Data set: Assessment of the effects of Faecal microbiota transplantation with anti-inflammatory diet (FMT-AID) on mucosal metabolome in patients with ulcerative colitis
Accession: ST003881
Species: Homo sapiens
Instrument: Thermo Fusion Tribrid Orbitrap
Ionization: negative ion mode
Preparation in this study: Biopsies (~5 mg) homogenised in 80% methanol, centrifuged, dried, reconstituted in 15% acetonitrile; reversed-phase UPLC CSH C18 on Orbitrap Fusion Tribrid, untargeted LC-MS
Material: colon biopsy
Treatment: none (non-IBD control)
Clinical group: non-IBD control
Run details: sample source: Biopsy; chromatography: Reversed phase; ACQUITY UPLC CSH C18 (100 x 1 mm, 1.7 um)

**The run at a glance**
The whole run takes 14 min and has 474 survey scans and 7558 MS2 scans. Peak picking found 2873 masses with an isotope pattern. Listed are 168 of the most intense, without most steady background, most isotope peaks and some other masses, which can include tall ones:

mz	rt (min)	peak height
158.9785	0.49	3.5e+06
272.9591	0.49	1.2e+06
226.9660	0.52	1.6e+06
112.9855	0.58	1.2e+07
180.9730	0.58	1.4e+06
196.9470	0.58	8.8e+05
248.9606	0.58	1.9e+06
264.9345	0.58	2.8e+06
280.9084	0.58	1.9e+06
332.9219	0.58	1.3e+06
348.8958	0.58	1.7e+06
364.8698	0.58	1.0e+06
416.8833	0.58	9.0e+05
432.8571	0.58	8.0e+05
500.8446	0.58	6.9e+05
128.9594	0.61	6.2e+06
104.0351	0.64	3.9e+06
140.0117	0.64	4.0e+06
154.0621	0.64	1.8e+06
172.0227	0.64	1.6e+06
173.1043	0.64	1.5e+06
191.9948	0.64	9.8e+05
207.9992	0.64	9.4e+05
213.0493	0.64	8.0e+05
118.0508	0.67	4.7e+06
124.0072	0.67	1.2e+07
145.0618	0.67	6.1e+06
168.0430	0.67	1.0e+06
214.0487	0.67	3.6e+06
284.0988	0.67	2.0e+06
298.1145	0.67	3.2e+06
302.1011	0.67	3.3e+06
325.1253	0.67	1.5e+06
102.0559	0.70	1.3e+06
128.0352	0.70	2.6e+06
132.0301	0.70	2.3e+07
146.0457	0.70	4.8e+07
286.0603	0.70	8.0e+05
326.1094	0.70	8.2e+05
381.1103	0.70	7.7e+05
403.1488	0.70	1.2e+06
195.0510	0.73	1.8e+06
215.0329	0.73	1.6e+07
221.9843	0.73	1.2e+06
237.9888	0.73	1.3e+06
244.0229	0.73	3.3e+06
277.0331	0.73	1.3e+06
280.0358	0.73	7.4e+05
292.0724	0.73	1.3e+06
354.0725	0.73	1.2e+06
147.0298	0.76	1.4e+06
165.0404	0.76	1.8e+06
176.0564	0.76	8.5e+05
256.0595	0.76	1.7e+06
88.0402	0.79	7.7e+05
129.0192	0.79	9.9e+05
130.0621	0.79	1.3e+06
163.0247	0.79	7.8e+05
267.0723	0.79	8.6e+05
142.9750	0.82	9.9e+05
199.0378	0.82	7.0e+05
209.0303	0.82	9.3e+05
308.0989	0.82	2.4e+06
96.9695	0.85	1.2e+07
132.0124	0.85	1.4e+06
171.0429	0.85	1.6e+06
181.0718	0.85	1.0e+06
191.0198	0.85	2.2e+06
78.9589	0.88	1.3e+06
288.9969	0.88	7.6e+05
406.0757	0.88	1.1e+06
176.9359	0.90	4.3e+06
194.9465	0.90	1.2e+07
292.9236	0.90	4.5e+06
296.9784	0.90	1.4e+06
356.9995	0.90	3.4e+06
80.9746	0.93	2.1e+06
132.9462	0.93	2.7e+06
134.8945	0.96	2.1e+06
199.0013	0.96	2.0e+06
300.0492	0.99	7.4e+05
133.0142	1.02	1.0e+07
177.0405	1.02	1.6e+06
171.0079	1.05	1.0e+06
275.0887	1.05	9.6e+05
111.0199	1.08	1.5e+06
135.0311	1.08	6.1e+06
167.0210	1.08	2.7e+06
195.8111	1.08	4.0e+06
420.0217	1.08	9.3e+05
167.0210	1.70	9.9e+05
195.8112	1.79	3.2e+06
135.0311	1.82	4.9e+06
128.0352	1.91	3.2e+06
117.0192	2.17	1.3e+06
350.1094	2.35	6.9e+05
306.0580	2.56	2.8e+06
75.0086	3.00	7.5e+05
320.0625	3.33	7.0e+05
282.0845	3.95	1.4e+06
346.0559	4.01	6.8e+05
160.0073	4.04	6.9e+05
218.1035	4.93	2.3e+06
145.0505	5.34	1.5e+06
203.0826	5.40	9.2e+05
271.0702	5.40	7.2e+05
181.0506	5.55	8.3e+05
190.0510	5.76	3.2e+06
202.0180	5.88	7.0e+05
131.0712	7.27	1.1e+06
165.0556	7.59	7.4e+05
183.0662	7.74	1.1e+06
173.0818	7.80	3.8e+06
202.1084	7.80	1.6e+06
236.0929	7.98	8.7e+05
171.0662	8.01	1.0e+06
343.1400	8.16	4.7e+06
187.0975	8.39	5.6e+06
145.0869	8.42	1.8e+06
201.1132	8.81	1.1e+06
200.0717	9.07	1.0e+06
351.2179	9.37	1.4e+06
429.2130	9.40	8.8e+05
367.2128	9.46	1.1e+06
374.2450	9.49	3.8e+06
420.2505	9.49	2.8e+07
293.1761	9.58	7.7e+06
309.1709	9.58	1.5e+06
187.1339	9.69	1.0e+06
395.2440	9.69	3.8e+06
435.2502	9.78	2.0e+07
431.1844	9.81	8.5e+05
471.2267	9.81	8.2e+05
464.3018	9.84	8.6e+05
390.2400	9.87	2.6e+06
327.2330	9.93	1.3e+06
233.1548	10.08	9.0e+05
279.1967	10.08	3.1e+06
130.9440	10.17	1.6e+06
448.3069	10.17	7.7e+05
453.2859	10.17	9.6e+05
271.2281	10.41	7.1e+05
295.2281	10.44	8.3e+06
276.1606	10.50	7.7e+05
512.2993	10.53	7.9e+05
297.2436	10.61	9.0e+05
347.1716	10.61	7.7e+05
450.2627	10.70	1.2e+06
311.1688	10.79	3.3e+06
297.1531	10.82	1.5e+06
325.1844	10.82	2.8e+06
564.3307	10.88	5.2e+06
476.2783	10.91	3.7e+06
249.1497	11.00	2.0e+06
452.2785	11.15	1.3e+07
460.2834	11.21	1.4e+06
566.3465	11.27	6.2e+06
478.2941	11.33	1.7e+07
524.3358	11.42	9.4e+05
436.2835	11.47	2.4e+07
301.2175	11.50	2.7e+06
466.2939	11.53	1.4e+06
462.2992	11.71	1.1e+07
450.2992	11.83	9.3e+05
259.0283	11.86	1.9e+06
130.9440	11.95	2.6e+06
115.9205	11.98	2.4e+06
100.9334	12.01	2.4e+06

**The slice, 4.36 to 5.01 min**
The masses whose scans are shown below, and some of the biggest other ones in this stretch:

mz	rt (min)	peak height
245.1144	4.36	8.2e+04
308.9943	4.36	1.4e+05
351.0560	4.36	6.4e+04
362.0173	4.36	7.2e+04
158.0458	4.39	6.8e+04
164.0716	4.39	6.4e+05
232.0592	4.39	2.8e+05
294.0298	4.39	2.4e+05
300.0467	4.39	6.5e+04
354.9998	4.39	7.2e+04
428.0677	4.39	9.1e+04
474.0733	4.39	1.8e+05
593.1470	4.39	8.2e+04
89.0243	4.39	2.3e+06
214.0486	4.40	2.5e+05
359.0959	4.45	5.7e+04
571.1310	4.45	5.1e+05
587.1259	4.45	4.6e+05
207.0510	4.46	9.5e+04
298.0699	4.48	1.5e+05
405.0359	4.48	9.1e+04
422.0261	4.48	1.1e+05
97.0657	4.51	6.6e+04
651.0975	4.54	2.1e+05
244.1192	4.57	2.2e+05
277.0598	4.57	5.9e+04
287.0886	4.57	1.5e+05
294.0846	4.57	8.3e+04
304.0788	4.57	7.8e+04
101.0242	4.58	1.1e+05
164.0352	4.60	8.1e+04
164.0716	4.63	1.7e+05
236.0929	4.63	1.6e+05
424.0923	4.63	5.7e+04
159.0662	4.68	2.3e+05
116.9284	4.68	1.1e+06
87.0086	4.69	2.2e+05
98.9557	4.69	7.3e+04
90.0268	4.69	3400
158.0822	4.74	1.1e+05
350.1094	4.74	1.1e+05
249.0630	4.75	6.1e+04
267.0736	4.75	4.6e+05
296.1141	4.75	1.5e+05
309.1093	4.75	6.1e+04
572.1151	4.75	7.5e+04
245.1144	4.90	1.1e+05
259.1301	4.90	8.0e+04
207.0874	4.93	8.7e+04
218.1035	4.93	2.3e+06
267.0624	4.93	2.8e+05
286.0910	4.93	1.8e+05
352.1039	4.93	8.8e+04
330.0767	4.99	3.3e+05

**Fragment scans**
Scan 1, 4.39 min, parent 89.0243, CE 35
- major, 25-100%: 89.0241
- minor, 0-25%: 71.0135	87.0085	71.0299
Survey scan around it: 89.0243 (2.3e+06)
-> The ion is C3H5O3-. Confidence 0.92.
Fragment ions: 89.0241 precursor; 71.0135 C3H3O2- (loss of H2O)
Possible structures for C3H6O3 [M-H]- (probability): Lactic acid, CC(O)C(=O)O 0.30; Dihydroxyacetone, O=C(CO)CO 0.04; 1,1-dihydroxypropan-2-one, CC(=O)C(O)O 0.04; none of these 0.62

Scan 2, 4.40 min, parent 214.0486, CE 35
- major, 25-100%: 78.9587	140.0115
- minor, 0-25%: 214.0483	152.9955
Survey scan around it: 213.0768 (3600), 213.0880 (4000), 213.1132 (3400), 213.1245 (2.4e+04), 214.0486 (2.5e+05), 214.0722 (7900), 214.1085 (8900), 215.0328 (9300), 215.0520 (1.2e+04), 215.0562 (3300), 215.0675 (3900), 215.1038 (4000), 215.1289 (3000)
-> The ion is C5H13NO6P-. Confidence 1.00.
Fragment ions: 214.0483 precursor; 152.9955 C3H6O5P- (loss of C2H7NO); 140.0115 C2H7NO4P- (loss of C3H6O2); 78.9587 O3P- (loss of C5H13NO3)

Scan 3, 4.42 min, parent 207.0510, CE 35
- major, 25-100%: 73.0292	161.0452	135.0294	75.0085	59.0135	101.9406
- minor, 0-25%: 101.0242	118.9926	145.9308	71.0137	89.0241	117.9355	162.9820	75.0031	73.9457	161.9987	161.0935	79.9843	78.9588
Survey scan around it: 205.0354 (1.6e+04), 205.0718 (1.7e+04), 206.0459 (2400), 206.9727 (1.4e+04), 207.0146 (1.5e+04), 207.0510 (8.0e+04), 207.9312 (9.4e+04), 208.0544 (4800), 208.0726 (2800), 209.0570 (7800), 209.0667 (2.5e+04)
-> The ion is C7H11O7-. Confidence 0.99.
Fragment ions: 161.0452 C6H9O5- (loss of CH2O2); 135.0294 C4H7O5- (loss of C3H4O2); 101.0242 C4H5O3- (loss of C3H6O4); 89.0241 C3H5O3- (loss of C4H6O4); 75.0085 C2H3O3- (loss of C5H8O4); 73.0292 C3H5O2- (loss of C4H6O5); 71.0137 C3H3O2- (loss of C4H8O5); 59.0135 C2H3O2- (loss of C5H8O5)

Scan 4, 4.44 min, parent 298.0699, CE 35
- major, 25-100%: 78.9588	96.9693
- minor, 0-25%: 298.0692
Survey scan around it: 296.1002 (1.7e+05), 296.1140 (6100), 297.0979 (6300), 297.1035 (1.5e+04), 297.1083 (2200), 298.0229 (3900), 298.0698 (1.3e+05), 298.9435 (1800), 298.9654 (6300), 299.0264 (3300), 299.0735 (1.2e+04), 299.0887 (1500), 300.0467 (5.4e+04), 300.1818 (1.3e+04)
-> The ion is C9H17NO8P-. Confidence 1.00.
Fragment ions: 298.0692 precursor; 96.9693 H2O4P-; 78.9588 O3P-

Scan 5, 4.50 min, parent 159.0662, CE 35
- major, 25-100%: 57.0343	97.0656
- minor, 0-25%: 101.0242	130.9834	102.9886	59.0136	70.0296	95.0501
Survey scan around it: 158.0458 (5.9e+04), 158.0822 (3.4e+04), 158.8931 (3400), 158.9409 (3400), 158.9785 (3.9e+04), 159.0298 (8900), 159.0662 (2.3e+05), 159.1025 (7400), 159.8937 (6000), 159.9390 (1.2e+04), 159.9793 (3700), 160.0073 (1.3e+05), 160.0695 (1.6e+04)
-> The ion is C7H11O4-. Confidence 0.99.
Fragment ions: 101.0242 C4H5O3- (loss of C3H6O); 97.0656 C6H9O- (loss of CH2O3); 59.0136 C2H3O2- (loss of C5H8O2); 57.0343 C3H5O- (loss of C4H6O3)

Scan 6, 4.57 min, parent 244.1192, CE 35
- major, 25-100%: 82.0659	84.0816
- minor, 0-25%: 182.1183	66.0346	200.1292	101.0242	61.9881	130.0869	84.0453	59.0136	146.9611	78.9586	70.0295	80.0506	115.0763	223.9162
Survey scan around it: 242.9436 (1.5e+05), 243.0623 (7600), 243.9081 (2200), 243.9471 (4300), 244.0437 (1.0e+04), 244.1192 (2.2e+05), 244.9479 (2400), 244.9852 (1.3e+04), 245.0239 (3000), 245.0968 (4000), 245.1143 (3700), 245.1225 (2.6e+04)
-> The ion is C11H18NO5-. Confidence 0.99.
Fragment ions: 200.1292 C10H18NO3- (loss of CO2); 182.1183 C10H16NO2- (loss of CH2O3); 130.0869 C6H12NO2- (loss of C5H6O3); 101.0242 C4H5O3- (loss of C7H13NO2); 84.0816 C5H10N- (loss of C6H8O5); 84.0453 C4H6NO- (loss of C7H12O4); 82.0659 C5H8N- (loss of C6H10O5); 66.0346 C4H4N- (loss of C7H14O5); 59.0136 C2H3O2- (loss of C9H15NO3)

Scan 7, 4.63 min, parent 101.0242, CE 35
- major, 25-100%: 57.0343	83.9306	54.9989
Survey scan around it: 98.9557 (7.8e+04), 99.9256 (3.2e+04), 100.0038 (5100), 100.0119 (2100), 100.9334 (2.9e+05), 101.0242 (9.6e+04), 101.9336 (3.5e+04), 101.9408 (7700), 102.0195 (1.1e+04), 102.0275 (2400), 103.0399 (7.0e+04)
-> Best ion formula, uncertain: C4H5O3-. The spectrum may be mixed.

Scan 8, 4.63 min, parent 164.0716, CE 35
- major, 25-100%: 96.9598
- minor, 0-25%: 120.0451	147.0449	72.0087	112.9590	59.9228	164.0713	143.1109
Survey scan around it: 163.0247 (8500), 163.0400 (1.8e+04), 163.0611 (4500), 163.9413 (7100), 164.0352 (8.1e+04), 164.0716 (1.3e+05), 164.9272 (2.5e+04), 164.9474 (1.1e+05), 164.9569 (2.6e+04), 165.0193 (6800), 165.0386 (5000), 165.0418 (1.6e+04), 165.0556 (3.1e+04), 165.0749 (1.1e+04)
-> The ion is C9H10NO2-. Much of the strong signal is not assigned to this ion.

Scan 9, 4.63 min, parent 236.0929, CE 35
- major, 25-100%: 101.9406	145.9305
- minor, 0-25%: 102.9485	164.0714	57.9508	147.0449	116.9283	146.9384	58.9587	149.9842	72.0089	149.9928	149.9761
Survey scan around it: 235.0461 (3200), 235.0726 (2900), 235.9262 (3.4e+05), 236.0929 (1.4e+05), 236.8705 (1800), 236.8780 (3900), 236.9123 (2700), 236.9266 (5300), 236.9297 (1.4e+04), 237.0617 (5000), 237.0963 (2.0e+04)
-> Ion C12H14NO4-, likely [M-H]- of C12H15NO4; structure open. Much of the strong signal is not assigned to this ion. The spectrum may be mixed.

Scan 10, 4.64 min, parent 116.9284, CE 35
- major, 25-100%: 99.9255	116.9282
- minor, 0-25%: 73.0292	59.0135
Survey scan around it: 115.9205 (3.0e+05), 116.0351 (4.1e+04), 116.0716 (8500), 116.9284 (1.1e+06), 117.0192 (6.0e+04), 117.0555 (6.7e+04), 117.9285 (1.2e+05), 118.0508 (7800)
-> Reads as inorganic or metal-containing ion. Confidence 0.65.

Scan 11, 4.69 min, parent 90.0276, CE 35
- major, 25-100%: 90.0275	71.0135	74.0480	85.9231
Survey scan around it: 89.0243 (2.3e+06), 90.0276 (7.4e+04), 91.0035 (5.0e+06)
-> Best ion formula, uncertain: C3H5O3-. What was isolated is the M+1 isotope of that ion. Confidence 0.70.

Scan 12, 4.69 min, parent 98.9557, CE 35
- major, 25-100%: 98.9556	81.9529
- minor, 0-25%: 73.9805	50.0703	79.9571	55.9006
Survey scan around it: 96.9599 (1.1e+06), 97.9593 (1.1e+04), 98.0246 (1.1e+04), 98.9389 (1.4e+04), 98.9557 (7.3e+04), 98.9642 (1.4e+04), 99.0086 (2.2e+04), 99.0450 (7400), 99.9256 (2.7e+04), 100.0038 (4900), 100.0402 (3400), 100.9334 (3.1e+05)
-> Reads as inorganic or metal-containing ion. Confidence 0.65.

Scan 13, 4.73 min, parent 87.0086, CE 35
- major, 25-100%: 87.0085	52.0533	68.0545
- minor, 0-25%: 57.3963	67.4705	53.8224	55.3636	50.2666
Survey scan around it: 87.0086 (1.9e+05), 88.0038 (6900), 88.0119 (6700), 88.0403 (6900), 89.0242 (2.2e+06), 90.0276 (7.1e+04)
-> The ion is C3H3O3-. Possibly formed in the source. Much of the strong signal is not assigned to this ion.

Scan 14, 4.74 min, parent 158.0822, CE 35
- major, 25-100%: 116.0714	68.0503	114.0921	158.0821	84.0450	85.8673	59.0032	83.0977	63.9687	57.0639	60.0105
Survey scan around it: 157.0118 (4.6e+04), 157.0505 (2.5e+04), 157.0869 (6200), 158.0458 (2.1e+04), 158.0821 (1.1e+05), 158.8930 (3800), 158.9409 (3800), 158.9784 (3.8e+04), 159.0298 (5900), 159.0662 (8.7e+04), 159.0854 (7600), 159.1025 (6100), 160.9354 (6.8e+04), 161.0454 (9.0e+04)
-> The ion is C7H12NO3-. Confidence 1.00.
Fragment ions: 158.0821 precursor; 116.0714 C5H10NO2- (loss of C2H2O); 114.0921 C6H12NO- (loss of CO2); 84.0450 C4H6NO- (loss of C3H6O2); 68.0503 C4H6N- (loss of C3H6O3)

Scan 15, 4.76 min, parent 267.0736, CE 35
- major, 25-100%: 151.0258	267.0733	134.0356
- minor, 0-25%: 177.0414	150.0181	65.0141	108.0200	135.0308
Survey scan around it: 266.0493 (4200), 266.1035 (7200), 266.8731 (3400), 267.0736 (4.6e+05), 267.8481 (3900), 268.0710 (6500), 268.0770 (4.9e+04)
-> Ion C10H11N4O5-, likely [M-H]- of C10H12N4O5; structure open. Confidence 1.00.
Fragment ions: 267.0733 precursor; 177.0414 C7H5N4O2- (loss of C3H6O3); 151.0258 C5H3N4O2- (loss of C5H8O3); 134.0356 C6H4N3O- (loss of C4H7NO4); 108.0200 C4H2N3O- (loss of C6H9NO4); 65.0141 C3HN2-
Possible structures for C10H12N4O5 [M-H]- (probability): O=c1[nH]c2cn(C3CC(O)C(CO)O3)c(=O)nc2[nH]1 0.13; O=c1[nH]c(=O)c2ncn(C3CC(O)C(CO)O3)c2[nH]1 0.09; O=c1ncc2[nH]c(=O)n(C3CC(O)C(CO)O3)c2[nH]1 0.08; O=c1[nH]c(=O)n(C2CC(O)C(CO)O2)c2nc[nH]c12 0.08; O=c1[nH]c2ncn(C3CC(O)C(CO)O3)c(=O)c2[nH]1 0.08; none of these 0.54

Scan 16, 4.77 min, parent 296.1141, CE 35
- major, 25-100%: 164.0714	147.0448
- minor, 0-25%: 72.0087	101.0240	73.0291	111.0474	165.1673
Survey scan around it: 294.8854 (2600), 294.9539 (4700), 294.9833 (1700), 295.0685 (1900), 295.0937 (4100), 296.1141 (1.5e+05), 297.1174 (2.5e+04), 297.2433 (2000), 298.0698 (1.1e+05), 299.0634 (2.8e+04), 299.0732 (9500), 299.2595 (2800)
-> Ion C14H18NO6-, likely [M-H]- of C14H19NO6; structure open. Confidence 0.89.
Fragment ions: 164.0714 C9H10NO2- (loss of C5H8O4); 147.0448 C9H7O2- (loss of C5H11NO4); 101.0240 C4H5O3- (loss of C10H13NO3); 73.0291 C3H5O2-; 72.0087 C2H2NO2-

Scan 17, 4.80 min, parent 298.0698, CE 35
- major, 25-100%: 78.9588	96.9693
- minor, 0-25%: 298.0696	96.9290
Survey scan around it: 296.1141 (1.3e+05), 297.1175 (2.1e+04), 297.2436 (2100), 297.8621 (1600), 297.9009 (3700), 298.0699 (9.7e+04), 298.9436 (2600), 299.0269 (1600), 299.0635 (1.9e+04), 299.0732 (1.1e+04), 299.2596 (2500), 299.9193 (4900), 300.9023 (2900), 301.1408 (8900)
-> The ion is C9H17NO8P-. Confidence 1.00.
Fragment ions: 298.0696 precursor; 96.9693 H2O4P-; 78.9588 O3P-

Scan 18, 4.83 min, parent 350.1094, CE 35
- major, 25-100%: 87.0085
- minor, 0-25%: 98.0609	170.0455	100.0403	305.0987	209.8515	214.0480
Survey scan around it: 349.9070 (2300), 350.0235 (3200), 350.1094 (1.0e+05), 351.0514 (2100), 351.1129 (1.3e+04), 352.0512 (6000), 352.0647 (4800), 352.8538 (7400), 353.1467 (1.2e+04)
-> Ion C13H20NO10-, likely [M-H]- of C13H21NO10; structure open. Confidence 0.95.
Fragment ions: 170.0455 C7H8NO4- (loss of C6H12O6); 98.0609 C5H8NO-; 87.0085 C3H3O3-
Possible structures for C13H21NO10 [M-H]- (probability): N-Acetyl-9-O-acetylneuraminic acid, CC(=O)NC1C(O)CC(O)(C(=O)O)OC1C(O)C(O)COC(C)=O 0.47; 7-O-Acetyl-N-acetylneuraminic acid, CC(=O)NC1C(O)CC(O)(C(=O)O)OC1C(OC(C)=O)C(O)CO 0.10; CC(=O)NC(C(O)CC(=O)C(=O)O)C(O)C(O)C(O)COC(C)=O 0.05; CC(=O)NC1C(O)CC(O)(C(=O)O)OC1C(O)C(CO)OC(C)=O 0.04; CC(=O)NC1C(OC(C)=O)CC(O)(C(=O)O)OC1C(O)C(O)CO 0.03; none of these 0.31

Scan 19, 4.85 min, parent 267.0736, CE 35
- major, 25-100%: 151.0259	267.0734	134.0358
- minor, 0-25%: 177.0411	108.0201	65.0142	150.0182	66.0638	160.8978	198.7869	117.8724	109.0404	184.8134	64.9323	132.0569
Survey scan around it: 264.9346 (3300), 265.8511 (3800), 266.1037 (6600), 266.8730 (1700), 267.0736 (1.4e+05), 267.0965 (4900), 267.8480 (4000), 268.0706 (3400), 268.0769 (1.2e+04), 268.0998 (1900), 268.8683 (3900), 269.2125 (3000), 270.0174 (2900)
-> Ion C10H11N4O5-, likely [M-H]- of C10H12N4O5; structure open. Confidence 0.97.
Fragment ions: 267.0734 precursor; 177.0411 C7H5N4O2- (loss of C3H6O3); 151.0259 C5H3N4O2- (loss of C5H8O3); 134.0358 C6H4N3O- (loss of C4H7NO4); 132.0569 C7H6N3- (loss of C3H5NO5); 109.0404 C5H5N2O- (loss of C5H6N2O4); 108.0201 C4H2N3O- (loss of C6H9NO4); 65.0142 C3HN2-
Possible structures for C10H12N4O5 [M-H]- (probability): O=c1[nH]c2cn(C3CC(O)C(CO)O3)c(=O)nc2[nH]1 0.13; O=c1[nH]c(=O)c2ncn(C3CC(O)C(CO)O3)c2[nH]1 0.09; O=c1ncc2[nH]c(=O)n(C3CC(O)C(CO)O3)c2[nH]1 0.08; O=c1[nH]c(=O)n(C2CC(O)C(CO)O2)c2nc[nH]c12 0.08; O=c1[nH]c2ncn(C3CC(O)C(CO)O3)c(=O)c2[nH]1 0.08; none of these 0.54

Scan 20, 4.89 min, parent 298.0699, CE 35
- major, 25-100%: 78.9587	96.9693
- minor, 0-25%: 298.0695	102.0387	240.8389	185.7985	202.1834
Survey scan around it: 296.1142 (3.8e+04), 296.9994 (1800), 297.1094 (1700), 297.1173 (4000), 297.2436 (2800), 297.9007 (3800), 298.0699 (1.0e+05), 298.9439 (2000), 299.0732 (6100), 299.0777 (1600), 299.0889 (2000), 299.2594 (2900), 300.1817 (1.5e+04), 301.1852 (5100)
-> Ion C9H17NO8P-, likely [M-H]- of C9H18NO8P; structure open. Confidence 0.98.
Fragment ions: 298.0695 precursor; 96.9693 H2O4P-; 78.9587 O3P-
Possible structures for C9H18NO8P [M-H]- (probability): Phosphopantothenic acid, CC(C)(COP(=O)(O)O)C(O)C(=O)NCCC(=O)O 0.44; none of these 0.56

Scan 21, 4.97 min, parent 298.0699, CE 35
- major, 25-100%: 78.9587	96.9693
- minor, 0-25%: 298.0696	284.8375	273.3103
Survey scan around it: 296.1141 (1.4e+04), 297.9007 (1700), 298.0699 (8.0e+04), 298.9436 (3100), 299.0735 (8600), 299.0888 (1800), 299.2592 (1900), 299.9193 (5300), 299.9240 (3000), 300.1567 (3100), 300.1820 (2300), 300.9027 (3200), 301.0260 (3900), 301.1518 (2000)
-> Ion C9H17NO8P-, likely [M-H]- of C9H18NO8P; structure open. Confidence 0.97.
Fragment ions: 298.0696 precursor; 96.9693 H2O4P-; 78.9587 O3P-
Possible structures for C9H18NO8P [M-H]- (probability): Phosphopantothenic acid, CC(C)(COP(=O)(O)O)C(O)C(=O)NCCC(=O)O 0.41; CC(C)(CO)C(O)C(=O)NCCC(=O)OP(=O)(O)O 0.06; O=P(O)(O)OCC1C(O)C(O)C2C(O)CC(CO)N12 (in silico) 0.03; none of these 0.50

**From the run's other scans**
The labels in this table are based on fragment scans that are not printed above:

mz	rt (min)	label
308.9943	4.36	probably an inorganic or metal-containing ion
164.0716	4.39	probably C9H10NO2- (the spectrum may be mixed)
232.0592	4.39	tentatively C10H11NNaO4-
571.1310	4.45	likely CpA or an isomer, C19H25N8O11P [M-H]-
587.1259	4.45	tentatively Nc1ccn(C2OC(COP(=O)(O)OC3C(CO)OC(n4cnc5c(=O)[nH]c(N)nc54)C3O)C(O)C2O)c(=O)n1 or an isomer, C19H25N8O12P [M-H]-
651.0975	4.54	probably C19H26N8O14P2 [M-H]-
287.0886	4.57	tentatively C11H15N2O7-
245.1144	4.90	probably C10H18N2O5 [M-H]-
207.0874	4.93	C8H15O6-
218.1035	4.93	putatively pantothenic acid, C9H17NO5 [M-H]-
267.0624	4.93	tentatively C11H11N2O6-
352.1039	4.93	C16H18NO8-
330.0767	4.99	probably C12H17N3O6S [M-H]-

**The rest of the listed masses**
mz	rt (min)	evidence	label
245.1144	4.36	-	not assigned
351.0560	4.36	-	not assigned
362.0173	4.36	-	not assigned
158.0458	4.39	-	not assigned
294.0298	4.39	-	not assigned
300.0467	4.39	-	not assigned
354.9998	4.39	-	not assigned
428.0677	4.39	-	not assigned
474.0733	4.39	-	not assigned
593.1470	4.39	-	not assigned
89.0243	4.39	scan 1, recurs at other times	C3H5O3- (perhaps background, or a peak's tail)
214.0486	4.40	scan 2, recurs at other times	C5H13NO6P- (perhaps background, or a peak's tail)
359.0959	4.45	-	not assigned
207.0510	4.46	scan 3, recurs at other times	C7H11O7- (perhaps background, or a peak's tail)
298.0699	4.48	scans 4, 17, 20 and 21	probably C9H18NO8P [M-H]-
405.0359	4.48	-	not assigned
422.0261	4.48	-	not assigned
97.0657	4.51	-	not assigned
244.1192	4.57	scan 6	C11H18NO5-
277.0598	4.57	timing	probably [M+Cl]- of the molecule that gives 287.0886 (tentatively C10H14N2O5)
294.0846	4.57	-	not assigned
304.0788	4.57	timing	probably [M+NO3]- of the molecule that gives 287.0886 (tentatively C10H14N2O5)
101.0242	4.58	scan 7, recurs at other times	tentatively C4H5O3- (the spectrum may be mixed) (perhaps background, or a peak's tail)
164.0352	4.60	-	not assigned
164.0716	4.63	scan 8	probably C9H10NO2- (the spectrum may be mixed)
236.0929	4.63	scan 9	probably C12H15NO4 [M-H]- (the spectrum may be mixed)
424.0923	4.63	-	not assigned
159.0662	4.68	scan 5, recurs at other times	C7H11O4- (perhaps background, or a peak's tail)
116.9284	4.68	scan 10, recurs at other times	probably an inorganic or metal-containing ion (perhaps background, or a peak's tail)
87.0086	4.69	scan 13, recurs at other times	probably C3H3O3- (the spectrum may be mixed) (perhaps background, or a peak's tail)
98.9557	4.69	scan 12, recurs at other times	probably an inorganic or metal-containing ion (perhaps background, or a peak's tail)
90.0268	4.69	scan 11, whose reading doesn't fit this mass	not assigned
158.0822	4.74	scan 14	C7H12NO3-
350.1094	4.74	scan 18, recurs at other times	probably C13H21NO10 [M-H]- (perhaps background, or a peak's tail)
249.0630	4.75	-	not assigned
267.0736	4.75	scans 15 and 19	probably C10H12N4O5 [M-H]-
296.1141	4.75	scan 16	probably C14H19NO6 [M-H]-
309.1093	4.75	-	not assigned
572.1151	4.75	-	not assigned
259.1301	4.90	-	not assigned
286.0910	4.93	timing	probably [M-H+HCOONa]- of the molecule that gives 218.1035 (putatively pantothenic acid)

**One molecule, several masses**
- At 4.57 min, 3 masses probably come from one molecule, C10H14N2O5: 287.0886 [M+HCOO]-, 277.0598 [M+Cl]- and 304.0788 [M+NO3]-.
- At 4.93 min, 2 masses probably come from one molecule, putatively pantothenic acid (C9H17NO5): 218.1035 [M-H]- and 286.0910 [M-H+HCOONa]-.